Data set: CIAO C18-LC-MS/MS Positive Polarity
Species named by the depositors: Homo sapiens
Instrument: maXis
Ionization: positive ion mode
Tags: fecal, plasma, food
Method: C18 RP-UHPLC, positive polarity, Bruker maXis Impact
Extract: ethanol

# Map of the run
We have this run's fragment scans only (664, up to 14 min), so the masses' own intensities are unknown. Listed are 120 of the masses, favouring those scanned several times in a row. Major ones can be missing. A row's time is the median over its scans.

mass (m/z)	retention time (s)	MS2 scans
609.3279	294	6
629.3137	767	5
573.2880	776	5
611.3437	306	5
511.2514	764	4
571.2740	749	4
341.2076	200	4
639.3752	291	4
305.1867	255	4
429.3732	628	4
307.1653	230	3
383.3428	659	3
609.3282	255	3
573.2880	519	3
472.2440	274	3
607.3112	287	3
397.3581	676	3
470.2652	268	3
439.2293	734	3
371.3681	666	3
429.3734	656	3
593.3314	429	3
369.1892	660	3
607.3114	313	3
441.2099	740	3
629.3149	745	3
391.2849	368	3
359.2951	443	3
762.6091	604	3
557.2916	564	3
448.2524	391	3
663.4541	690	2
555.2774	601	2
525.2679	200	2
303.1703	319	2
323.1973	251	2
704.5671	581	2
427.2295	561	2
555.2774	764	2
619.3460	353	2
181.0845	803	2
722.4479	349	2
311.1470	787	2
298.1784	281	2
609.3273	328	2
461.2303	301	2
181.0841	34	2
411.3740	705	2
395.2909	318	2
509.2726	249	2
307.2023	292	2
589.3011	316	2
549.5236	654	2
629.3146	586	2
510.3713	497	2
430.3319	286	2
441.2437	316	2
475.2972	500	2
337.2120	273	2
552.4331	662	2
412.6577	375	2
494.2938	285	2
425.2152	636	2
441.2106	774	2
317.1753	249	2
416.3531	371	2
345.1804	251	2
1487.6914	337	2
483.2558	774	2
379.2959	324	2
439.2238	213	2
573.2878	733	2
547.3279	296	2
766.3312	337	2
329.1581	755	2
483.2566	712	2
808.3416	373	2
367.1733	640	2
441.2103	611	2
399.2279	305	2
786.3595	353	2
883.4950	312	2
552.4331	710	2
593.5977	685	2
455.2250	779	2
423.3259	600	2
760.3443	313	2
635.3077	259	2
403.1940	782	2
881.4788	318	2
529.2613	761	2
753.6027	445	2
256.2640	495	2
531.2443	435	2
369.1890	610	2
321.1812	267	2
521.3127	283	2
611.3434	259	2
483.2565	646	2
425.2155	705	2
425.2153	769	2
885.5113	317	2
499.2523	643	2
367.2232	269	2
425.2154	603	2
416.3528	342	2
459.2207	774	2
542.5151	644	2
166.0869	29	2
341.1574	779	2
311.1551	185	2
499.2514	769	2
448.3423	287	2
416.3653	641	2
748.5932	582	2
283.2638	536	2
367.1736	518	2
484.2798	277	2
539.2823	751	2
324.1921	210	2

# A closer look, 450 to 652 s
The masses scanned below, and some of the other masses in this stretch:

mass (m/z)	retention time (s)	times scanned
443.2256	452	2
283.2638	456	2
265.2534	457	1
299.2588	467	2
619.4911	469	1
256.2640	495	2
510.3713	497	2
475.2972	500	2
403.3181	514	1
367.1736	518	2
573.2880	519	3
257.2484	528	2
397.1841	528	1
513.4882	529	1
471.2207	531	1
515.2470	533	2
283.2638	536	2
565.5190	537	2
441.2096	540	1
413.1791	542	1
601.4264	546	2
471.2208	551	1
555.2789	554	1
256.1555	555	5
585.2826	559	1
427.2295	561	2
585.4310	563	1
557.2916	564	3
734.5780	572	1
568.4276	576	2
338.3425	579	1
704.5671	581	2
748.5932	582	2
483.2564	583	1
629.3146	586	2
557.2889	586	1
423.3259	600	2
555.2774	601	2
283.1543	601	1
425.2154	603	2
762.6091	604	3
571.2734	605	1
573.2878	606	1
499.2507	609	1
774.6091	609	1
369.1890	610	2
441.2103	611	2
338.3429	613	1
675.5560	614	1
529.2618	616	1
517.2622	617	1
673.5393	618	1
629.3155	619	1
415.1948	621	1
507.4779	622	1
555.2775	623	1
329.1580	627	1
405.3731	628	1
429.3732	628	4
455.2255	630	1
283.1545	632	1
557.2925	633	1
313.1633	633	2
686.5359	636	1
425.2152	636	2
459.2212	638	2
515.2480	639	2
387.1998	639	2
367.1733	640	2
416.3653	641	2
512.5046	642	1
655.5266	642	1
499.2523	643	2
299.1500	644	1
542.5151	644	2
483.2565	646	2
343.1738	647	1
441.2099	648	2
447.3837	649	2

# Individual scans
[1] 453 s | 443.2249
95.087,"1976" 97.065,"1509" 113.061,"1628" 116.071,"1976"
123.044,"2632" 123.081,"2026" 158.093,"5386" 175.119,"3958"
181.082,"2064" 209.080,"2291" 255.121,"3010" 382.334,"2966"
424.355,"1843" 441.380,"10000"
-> By mass alone: 116.071 C5H10NO2+, 95.087 C7H11+.

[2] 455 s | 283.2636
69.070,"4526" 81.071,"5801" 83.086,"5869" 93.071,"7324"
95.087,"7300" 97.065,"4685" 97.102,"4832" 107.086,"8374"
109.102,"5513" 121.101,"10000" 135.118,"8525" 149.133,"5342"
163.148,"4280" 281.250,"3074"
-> Ion C18H35O2+, likely [M+H]+ of C18H34O2; structure open. Estimated probability 0.85. Class: Fatty Acyls.
Peak formulas, by exact mass:
- 69.070 C5H9+
- 81.071 C6H9+
- 83.086 C6H11+
- 93.071 C7H9+
- 97.065 C6H9O+
- 97.102 C7H13+
- 107.086 C8H11+
- 109.102 C8H13+
- 121.101 C9H13+
- 135.118 C10H15+
- 149.133 C11H17+

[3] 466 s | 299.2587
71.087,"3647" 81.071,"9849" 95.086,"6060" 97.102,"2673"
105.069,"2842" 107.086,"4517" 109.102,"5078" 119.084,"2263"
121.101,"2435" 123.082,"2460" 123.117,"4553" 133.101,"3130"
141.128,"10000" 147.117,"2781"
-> Tentatively 10-Oxooctadecanoic acid, CCCCCCCCC(=O)CCCCCCCCC(=O)O (C18H34O3, [M+H]+). Estimated probability 0.64.
Peak formulas, by exact mass:
- 81.071 C6H9+
- 95.086 C7H11+
- 97.102 C7H13+
- 105.069 C8H9+
- 107.086 C8H11+
- 109.102 C8H13+
- 119.084 C9H11+
- 121.101 C9H13+
- 123.117 C9H15+
- 133.101 C10H13+
- 141.128 C9H17O+
- 147.117 C11H15+
Structure candidates for C18H34O3 [M+H]+, most likely first:
- 10-Oxooctadecanoic acid, CCCCCCCCC(=O)CCCCCCCCC(=O)O, p=0.64
- something else, p=0.36

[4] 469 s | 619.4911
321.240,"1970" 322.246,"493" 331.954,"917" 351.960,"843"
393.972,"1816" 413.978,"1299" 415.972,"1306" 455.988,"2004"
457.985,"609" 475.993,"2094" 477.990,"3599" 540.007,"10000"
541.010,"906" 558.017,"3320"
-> Ion formula probably C36H68NaO6+. This scan alone may not settle the call. Much of the strong signal is not assigned to this ion.

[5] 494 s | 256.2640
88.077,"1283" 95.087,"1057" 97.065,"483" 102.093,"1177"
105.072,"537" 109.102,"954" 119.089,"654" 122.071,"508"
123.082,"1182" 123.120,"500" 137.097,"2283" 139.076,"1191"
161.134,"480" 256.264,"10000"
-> Ion formula C16H34NO+; adduct and structure open. This scan alone may not settle the call.

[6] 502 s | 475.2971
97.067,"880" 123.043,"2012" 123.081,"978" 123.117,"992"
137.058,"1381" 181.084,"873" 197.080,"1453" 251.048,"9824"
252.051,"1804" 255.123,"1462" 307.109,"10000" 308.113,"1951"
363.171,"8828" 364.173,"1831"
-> Tentatively bis(2,4-ditert-butylphenyl) hydrogen phosphate, CC(C)(C)c1ccc(OP(=O)(O)Oc2ccc(C(C)(C)C)cc2C(C)(C)C)c(C(C)(C)C)c1 (C28H43O4P, [M+H]+). Estimated probability 0.65.
Peak formulas, by exact mass:
- 123.117 C9H15+
- 307.109 C16H20O4P+
- 363.171 C20H28O4P+
Structure candidates for C28H43O4P [M+H]+, most likely first:
- bis(2,4-ditert-butylphenyl) hydrogen phosphate, CC(C)(C)c1ccc(OP(=O)(O)Oc2ccc(C(C)(C)C)cc2C(C)(C)C)c(C(C)(C)C)c1, p=0.65
- something else, p=0.35

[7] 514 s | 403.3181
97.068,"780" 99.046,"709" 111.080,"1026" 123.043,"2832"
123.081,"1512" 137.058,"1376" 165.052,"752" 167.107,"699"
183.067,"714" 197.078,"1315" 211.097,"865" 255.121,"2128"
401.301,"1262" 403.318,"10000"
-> Unknown.

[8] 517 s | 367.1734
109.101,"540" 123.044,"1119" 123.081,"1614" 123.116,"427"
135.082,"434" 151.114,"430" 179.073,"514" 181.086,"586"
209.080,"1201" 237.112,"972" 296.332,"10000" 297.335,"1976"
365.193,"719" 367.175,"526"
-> Ion formula probably C17H28NaO7+. The call may need more than this one scan.

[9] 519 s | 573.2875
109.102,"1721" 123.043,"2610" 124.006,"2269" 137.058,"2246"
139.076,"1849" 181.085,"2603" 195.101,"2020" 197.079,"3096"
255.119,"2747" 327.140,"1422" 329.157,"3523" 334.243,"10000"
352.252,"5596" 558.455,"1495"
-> By mass alone: 109.102 C8H13+.

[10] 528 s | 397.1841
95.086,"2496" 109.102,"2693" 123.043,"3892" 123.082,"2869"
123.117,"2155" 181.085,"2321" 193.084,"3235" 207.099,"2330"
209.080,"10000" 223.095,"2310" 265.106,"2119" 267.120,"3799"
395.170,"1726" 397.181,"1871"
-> Ion C18H30NaO8+, likely [M+Na]+ of C18H30O8; structure open. Estimated probability 0.85.
Peak formulas, by exact mass:
- 95.086 C7H11+
- 109.102 C8H13+
- 123.117 C9H15+
- 181.085 C10H13O3+
- 207.099 C10H16NaO3+
- 265.106 C12H18NaO5+
- 267.120 C12H20NaO5+
- 397.181 C18H30NaO8+ precursor

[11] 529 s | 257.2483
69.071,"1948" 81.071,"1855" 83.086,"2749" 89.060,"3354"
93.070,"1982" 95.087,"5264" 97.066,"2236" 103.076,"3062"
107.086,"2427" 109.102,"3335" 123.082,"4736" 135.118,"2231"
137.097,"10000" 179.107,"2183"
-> Ion C16H33O2+, likely [M+H]+ of C16H32O2; structure open.

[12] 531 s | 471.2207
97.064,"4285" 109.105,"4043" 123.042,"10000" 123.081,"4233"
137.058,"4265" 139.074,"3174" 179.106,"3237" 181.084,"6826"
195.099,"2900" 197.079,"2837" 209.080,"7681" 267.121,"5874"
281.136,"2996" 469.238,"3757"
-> Not annotated.

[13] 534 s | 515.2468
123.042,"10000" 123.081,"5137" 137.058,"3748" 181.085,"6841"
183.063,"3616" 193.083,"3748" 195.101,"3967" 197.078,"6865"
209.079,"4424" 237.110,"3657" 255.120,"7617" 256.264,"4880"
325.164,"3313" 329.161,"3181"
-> Ion formula probably C21H35N6O9+. The call may need more than this one scan. Estimated probability 0.61.
Peak formulas, by exact mass:
- 195.101 C11H15O3+
- 329.161 C16H25O7+

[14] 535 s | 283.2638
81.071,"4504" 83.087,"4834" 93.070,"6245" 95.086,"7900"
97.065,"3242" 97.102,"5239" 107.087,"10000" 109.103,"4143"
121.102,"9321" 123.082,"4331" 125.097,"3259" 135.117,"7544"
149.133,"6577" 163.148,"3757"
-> Ion C18H35O2+, likely [M+H]+ of C18H34O2; structure open. Estimated probability 0.83.
Peak formulas, by exact mass:
- 81.071 C6H9+
- 93.070 C7H9+
- 95.086 C7H11+
- 97.065 C6H9O+
- 97.102 C7H13+
- 107.087 C8H11+
- 125.097 C8H13O+
- 135.117 C10H15+
- 149.133 C11H17+

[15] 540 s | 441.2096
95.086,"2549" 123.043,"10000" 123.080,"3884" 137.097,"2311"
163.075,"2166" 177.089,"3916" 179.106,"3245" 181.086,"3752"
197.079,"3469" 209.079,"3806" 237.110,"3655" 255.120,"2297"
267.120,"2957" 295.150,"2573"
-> Ion C20H34NaO9+, likely [M+Na]+ of C20H34O9; structure open. This scan alone may not settle the call. Estimated probability 0.74.
Peak formulas, by exact mass:
- 95.086 C7H11+
- 137.097 C9H13O+
- 163.075 C10H11O2+
- 177.089 C9H14NaO2+
- 179.106 C11H15O2+
- 181.086 C10H13O3+
- 267.120 C12H20NaO5+
- 295.150 C14H24NaO5+

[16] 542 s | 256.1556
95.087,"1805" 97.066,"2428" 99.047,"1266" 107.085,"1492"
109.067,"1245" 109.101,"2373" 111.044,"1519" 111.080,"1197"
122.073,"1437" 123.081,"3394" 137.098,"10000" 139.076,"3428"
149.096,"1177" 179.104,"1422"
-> Ion formula C13H22NO4+; adduct and structure open. Estimated probability 0.97.
Peak formulas, by exact mass:
- 97.066 C6H9O+
- 107.085 C8H11+
- 109.101 C8H13+
- 111.044 C6H7O2+
- 111.080 C7H11O+
- 122.073 C8H10O+•
- 139.076 C8H11O2+
- 149.096 C10H13O+

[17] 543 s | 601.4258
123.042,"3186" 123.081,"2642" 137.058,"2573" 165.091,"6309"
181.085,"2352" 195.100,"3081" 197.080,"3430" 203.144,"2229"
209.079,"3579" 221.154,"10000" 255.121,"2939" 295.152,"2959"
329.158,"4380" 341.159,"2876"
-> Ion formula C40H57O4+; adduct and structure open. This scan alone may not settle the call.

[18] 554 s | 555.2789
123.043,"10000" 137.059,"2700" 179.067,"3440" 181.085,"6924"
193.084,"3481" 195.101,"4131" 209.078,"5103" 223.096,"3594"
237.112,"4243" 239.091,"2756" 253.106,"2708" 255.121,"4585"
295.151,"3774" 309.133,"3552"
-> Ranked ion formulas (unconfirmed): C26H44NaO11+ 0.09.

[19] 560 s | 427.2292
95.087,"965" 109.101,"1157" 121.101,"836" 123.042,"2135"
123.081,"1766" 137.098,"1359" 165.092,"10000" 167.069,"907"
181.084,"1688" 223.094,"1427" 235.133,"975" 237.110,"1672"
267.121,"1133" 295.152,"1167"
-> Ion formula probably C20H36NaO8+. The call may need more than this one scan. Estimated probability 0.54.
Peak formulas, by exact mass:
- 109.101 C8H13+
- 121.101 C9H13+
- 165.092 C10H13O2+
- 223.094 C10H16NaO4+
- 267.121 C12H20NaO5+
- 295.152 C14H24NaO5+

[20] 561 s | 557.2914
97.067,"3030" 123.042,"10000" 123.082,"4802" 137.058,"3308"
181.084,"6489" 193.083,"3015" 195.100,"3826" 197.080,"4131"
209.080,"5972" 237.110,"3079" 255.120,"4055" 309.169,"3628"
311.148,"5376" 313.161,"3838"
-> Not annotated.

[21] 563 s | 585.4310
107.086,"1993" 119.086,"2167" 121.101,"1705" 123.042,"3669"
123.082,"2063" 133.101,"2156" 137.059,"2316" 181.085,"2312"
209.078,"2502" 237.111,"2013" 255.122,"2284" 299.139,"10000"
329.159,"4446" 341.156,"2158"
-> Ion formula probably C40H57O3+. This scan alone may not settle the call. Much of the strong signal is not assigned to this ion.

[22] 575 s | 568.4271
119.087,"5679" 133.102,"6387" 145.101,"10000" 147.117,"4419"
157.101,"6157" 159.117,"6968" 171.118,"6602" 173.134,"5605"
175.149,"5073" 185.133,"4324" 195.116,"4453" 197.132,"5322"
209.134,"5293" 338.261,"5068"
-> By mass alone: 173.134 C13H17+, 171.118 C13H15+, 159.117 C12H15+, 157.101 C12H13+, 147.117 C11H15+, 145.101 C11H13+, 133.102 C10H13+. Ranked ion formulas (unconfirmed): C36H59NO2P+ 0.11.

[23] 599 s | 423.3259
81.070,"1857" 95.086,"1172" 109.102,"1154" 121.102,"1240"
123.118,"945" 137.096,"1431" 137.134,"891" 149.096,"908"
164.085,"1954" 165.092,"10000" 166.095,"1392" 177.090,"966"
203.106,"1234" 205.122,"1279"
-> Ion formula probably C29H43O2+. Estimated probability 0.69. Class: Prenol lipids.
Peak formulas, by exact mass:
- 81.070 C6H9+
- 95.086 C7H11+
- 109.102 C8H13+
- 121.102 C9H13+
- 123.118 C9H15+
- 137.096 C9H13O+
- 149.096 C10H13O+
- 165.092 C10H13O2+
- 203.106 C13H15O2+
- 205.122 C13H17O2+
Structure candidates, most likely first:
- Vatiquinone, CC(C)=CCCC(C)=CCCC(C)=CCCC(C)(O)CCC1=C(C)C(=O)C(C)=C(C)C1=O as [M+H-H2O]+, p=0.07
- CC(C=CC1C(C)CCCC1(C)C)=CC=CC1(C)CCc2c(C)c(O)c(C)c(C)c2O1 as [M+H]+, p=0.06
- CC(C)=CCCC(C)=CCCC(C)=CC=CC1(C)CCc2c(C)c(O)c(C)c(C)c2O1 as [M+H]+ (in silico), p=0.04
- something else, p=0.83

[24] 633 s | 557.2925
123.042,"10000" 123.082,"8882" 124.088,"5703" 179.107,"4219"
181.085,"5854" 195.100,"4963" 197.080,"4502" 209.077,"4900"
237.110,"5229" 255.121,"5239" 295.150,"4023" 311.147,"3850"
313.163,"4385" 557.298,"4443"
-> Unassigned.

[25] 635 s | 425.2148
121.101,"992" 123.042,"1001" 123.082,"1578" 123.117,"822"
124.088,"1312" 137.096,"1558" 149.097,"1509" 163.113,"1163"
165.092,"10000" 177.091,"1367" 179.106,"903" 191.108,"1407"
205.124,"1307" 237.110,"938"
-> Ion C20H34NaO8+, likely [M+Na]+ of C20H34O8; structure open. This scan alone may not settle the call. Estimated probability 0.85.
Peak formulas, by exact mass:
- 121.101 C9H13+
- 123.117 C9H15+
- 137.096 C9H13O+
- 163.113 C11H15O+
- 165.092 C10H13O2+
- 177.091 C11H13O2+
- 179.106 C11H15O2+
- 191.108 C12H15O2+

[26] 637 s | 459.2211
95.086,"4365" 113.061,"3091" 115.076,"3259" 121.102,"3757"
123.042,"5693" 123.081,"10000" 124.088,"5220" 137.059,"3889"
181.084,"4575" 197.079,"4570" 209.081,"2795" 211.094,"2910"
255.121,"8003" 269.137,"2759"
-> By mass alone: 115.076 C6H11O2+, 113.061 C6H9O2+, 95.086 C7H11+.

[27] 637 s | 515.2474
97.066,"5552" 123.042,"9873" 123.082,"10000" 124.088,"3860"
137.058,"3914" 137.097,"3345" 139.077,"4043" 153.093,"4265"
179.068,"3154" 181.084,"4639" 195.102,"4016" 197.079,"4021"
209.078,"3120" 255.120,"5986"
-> Ion formula probably C21H35N6O9+. The call may need more than this one scan. Estimated probability 0.63.
Peak formulas, by exact mass:
- 179.068 C6H7N6O+
- 181.084 C6H9N6O+
- 195.102 C11H15O3+

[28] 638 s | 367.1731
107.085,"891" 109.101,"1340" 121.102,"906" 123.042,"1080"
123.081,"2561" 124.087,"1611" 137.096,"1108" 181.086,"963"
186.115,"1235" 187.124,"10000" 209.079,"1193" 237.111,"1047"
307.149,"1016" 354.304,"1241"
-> Ion formula probably C17H28NaO7+. This scan alone may not settle the call. Much of the strong signal is not assigned to this ion.

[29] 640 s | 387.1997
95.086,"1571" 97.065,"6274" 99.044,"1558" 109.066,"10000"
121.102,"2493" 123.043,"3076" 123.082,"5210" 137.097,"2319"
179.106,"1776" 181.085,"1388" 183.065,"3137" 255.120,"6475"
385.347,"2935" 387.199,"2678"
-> Ion C17H32NaO8+, likely [M+Na]+ of C17H32O8; structure open. This scan alone may not settle the call. Estimated probability 0.70.
Peak formulas, by exact mass:
- 95.086 C7H11+
- 97.065 C6H9O+
- 99.044 C5H7O2+
- 109.066 C7H9O+
- 121.102 C9H13+
- 137.097 C9H13O+
- 179.106 C11H15O2+
- 181.085 C10H13O3+
- 183.065 C9H11O4+
- 387.199 C17H32NaO8+ precursor

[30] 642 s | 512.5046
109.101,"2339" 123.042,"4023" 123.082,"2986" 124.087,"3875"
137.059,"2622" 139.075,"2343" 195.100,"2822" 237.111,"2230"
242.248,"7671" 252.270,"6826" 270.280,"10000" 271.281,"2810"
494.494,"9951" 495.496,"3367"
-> Ion C32H66NO3+, likely [M+H]+ of C32H65NO3; structure open.

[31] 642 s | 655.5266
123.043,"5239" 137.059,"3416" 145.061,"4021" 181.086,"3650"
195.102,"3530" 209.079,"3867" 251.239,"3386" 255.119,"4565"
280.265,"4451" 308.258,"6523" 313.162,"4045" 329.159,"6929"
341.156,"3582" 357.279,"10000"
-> Ion C37H71N2O7+, likely [M+H]+ of C37H70N2O7; structure open. This scan alone may not settle the call. Estimated probability 0.74.
Peak formulas, by exact mass:
- 145.061 C5H9N2O3+
- 181.086 C10H13O3+
- 195.102 C11H15O3+
- 280.265 C18H34NO+
- 308.258 C19H34NO2+
- 313.162 C16H25O6+
- 329.159 C16H25O7+
- 357.279 C24H37O2+
Structure candidates for C37H70N2O7 [M+H]+, most likely first:
- NAGlySer 15:0/17:0, CCCCCCCCCCCCCCC(=O)OC(CCCCCCCC)CCCCCCCC(=O)NCC(=O)NC(CO)C(=O)O, p=0.19
- CC(C)CCCCCCCCCCCC(=O)OC(CCCCCCCCCCCC(C)C)CC(=O)NCC(=O)NC(CO)C(=O)O, p=0.17
- CCCC(C)CCCCCCCCCC(CC(=O)NCC(=O)NC(CO)C(=O)O)OC(=O)CCCCCCCCCCCC(C)C, p=0.13
- CCCCCCCCCCCCCCCC(=O)OC(CCCCCCCCCCCCCC)C(=O)NCC(=O)NC(CO)C(=O)O, p=0.04
- CCCCCCCCCCCC(=O)OC(CCCCCCCCCCC)CCCCCCCC(=O)NCC(=O)NC(CO)C(=O)O, p=0.03
- something else, p=0.44

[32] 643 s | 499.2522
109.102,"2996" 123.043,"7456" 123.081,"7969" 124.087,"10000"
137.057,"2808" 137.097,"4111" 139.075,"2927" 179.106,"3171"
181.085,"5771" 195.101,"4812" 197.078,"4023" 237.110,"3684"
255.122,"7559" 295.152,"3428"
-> Ion formula probably C23H40NaO10+. Estimated probability 0.56.
Peak formulas, by exact mass:
- 109.102 C8H13+
- 139.075 C8H11O2+
- 179.106 C11H15O2+
- 181.085 C10H13O3+
- 195.101 C11H15O3+

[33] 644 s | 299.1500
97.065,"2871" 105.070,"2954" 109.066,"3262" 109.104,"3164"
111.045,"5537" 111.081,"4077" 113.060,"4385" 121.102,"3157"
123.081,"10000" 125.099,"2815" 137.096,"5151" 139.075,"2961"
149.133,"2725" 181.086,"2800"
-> Ion formula probably C15H23O6+. Estimated probability 0.75.
Peak formulas, by exact mass:
- 97.065 C6H9O+
- 105.070 C8H9+
- 111.045 C6H7O2+
- 111.081 C7H11O+
- 113.060 C6H9O2+
- 121.102 C9H13+
- 137.096 C9H13O+
- 139.075 C8H11O2+
- 149.133 C11H17+
- 181.086 C10H13O3+

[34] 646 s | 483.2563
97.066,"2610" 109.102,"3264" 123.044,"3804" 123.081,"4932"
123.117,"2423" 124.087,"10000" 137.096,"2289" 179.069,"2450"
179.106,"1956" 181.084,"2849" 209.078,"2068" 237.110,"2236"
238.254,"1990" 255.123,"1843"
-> By mass alone: 123.117 C9H15+, 109.102 C8H13+, 97.066 C6H9O+.

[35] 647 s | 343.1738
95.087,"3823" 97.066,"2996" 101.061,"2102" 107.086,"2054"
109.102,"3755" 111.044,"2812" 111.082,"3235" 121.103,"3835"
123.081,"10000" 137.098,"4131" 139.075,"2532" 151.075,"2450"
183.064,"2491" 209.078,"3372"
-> By mass alone: 109.102 C8H13+, 107.086 C8H11+.

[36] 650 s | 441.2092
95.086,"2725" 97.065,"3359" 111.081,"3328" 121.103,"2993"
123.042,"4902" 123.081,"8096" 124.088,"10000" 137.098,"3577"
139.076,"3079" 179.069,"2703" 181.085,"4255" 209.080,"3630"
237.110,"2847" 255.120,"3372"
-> Ion formula probably C20H34NaO9+. This scan alone may not settle the call. Estimated probability 0.76.
Peak formulas, by exact mass:
- 95.086 C7H11+
- 97.065 C6H9O+
- 111.081 C7H11O+
- 139.076 C8H11O2+
- 179.069 C10H11O3+
- 181.085 C10H13O3+

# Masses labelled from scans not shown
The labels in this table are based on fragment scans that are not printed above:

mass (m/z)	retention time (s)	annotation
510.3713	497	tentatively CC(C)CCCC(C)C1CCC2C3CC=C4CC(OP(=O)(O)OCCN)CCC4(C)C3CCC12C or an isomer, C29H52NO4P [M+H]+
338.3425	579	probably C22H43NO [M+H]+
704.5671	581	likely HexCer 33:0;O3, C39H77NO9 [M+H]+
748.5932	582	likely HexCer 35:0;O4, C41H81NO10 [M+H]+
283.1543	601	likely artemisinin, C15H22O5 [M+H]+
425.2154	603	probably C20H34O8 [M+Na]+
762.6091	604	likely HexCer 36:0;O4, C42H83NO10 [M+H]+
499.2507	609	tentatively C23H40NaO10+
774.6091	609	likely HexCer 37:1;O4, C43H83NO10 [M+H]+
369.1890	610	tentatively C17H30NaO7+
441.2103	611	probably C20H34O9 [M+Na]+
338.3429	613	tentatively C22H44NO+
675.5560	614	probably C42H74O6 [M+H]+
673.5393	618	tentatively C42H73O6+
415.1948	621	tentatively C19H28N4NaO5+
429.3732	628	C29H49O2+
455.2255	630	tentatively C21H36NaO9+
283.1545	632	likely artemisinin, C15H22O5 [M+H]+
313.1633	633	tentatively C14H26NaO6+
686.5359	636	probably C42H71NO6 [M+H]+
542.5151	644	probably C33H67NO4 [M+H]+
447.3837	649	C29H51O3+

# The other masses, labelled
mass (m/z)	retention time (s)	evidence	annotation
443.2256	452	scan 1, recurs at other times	unknown (perhaps background, or a peak's tail)
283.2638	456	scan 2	probably C18H34O2 [M+H]+
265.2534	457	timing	probably [M+H-H2O]+ of the molecule that gives 283.2638 (C18H34O2)
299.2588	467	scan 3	tentatively 10-Oxooctadecanoic acid, C18H34O3 [M+H]+
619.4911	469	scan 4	tentatively C36H68NaO6+ (the spectrum may be mixed)
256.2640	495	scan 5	probably C16H34NO+
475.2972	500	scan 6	tentatively bis(2,4-ditert-butylphenyl) hydrogen phosphate, C28H43O4P [M+H]+, usually a lab contaminant
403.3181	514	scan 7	unknown
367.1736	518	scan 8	tentatively C17H28NaO7+
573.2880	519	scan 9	unknown
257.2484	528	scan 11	probably C16H32O2 [M+H]+
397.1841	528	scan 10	probably C18H30O8 [M+Na]+
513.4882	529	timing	probably [2M+H]+ of the molecule that gives 257.2484 (C16H32O2)
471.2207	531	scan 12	unknown
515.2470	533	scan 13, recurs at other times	tentatively C21H35N6O9+ (perhaps background, or a peak's tail)
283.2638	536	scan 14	probably C18H34O2 [M+H]+
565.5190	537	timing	probably [2M+H]+ of the molecule that gives 283.2638 (C18H34O2)
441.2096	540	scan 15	probably C20H34O9 [M+Na]+
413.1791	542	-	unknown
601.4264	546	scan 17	probably C40H57O4+
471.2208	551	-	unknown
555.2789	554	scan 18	unknown
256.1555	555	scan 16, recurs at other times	C13H22NO4+ (perhaps background, or a peak's tail)
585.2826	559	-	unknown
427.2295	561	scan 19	tentatively C20H36NaO8+
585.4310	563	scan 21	tentatively C40H57O3+ (the spectrum may be mixed)
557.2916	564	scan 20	unknown
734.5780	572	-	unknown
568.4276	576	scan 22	unknown
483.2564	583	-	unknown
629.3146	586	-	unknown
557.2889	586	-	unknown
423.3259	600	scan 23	tentatively C29H43O2+
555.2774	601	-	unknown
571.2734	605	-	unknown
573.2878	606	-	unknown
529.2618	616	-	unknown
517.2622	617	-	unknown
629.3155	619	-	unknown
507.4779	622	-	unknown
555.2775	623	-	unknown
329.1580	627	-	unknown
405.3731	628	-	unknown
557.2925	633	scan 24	unknown
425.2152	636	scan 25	probably C20H34O8 [M+Na]+
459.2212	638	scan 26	unknown
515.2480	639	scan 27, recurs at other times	tentatively C21H35N6O9+ (perhaps background, or a peak's tail)
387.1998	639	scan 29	probably C17H32O8 [M+Na]+
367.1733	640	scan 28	tentatively C17H28NaO7+ (the spectrum may be mixed)
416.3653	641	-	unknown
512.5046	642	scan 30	probably C32H65NO3 [M+H]+
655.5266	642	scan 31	probably C37H70N2O7 [M+H]+
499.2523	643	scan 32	tentatively C23H40NaO10+
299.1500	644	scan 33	tentatively C15H23O6+
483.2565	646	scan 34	unknown
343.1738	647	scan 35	unknown
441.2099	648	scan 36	tentatively C20H34NaO9+

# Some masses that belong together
- At 456 s, 2 masses probably come from one molecule, C18H34O2: 283.2638 [M+H]+ and 265.2534 [M+H-H2O]+.
- At 528 s, 2 masses probably come from one molecule, C16H32O2: 257.2484 [M+H]+ and 513.4882 [2M+H]+.
- At 536 s, 2 masses probably come from one molecule, C18H34O2: 283.2638 [M+H]+ and 565.5190 [2M+H]+.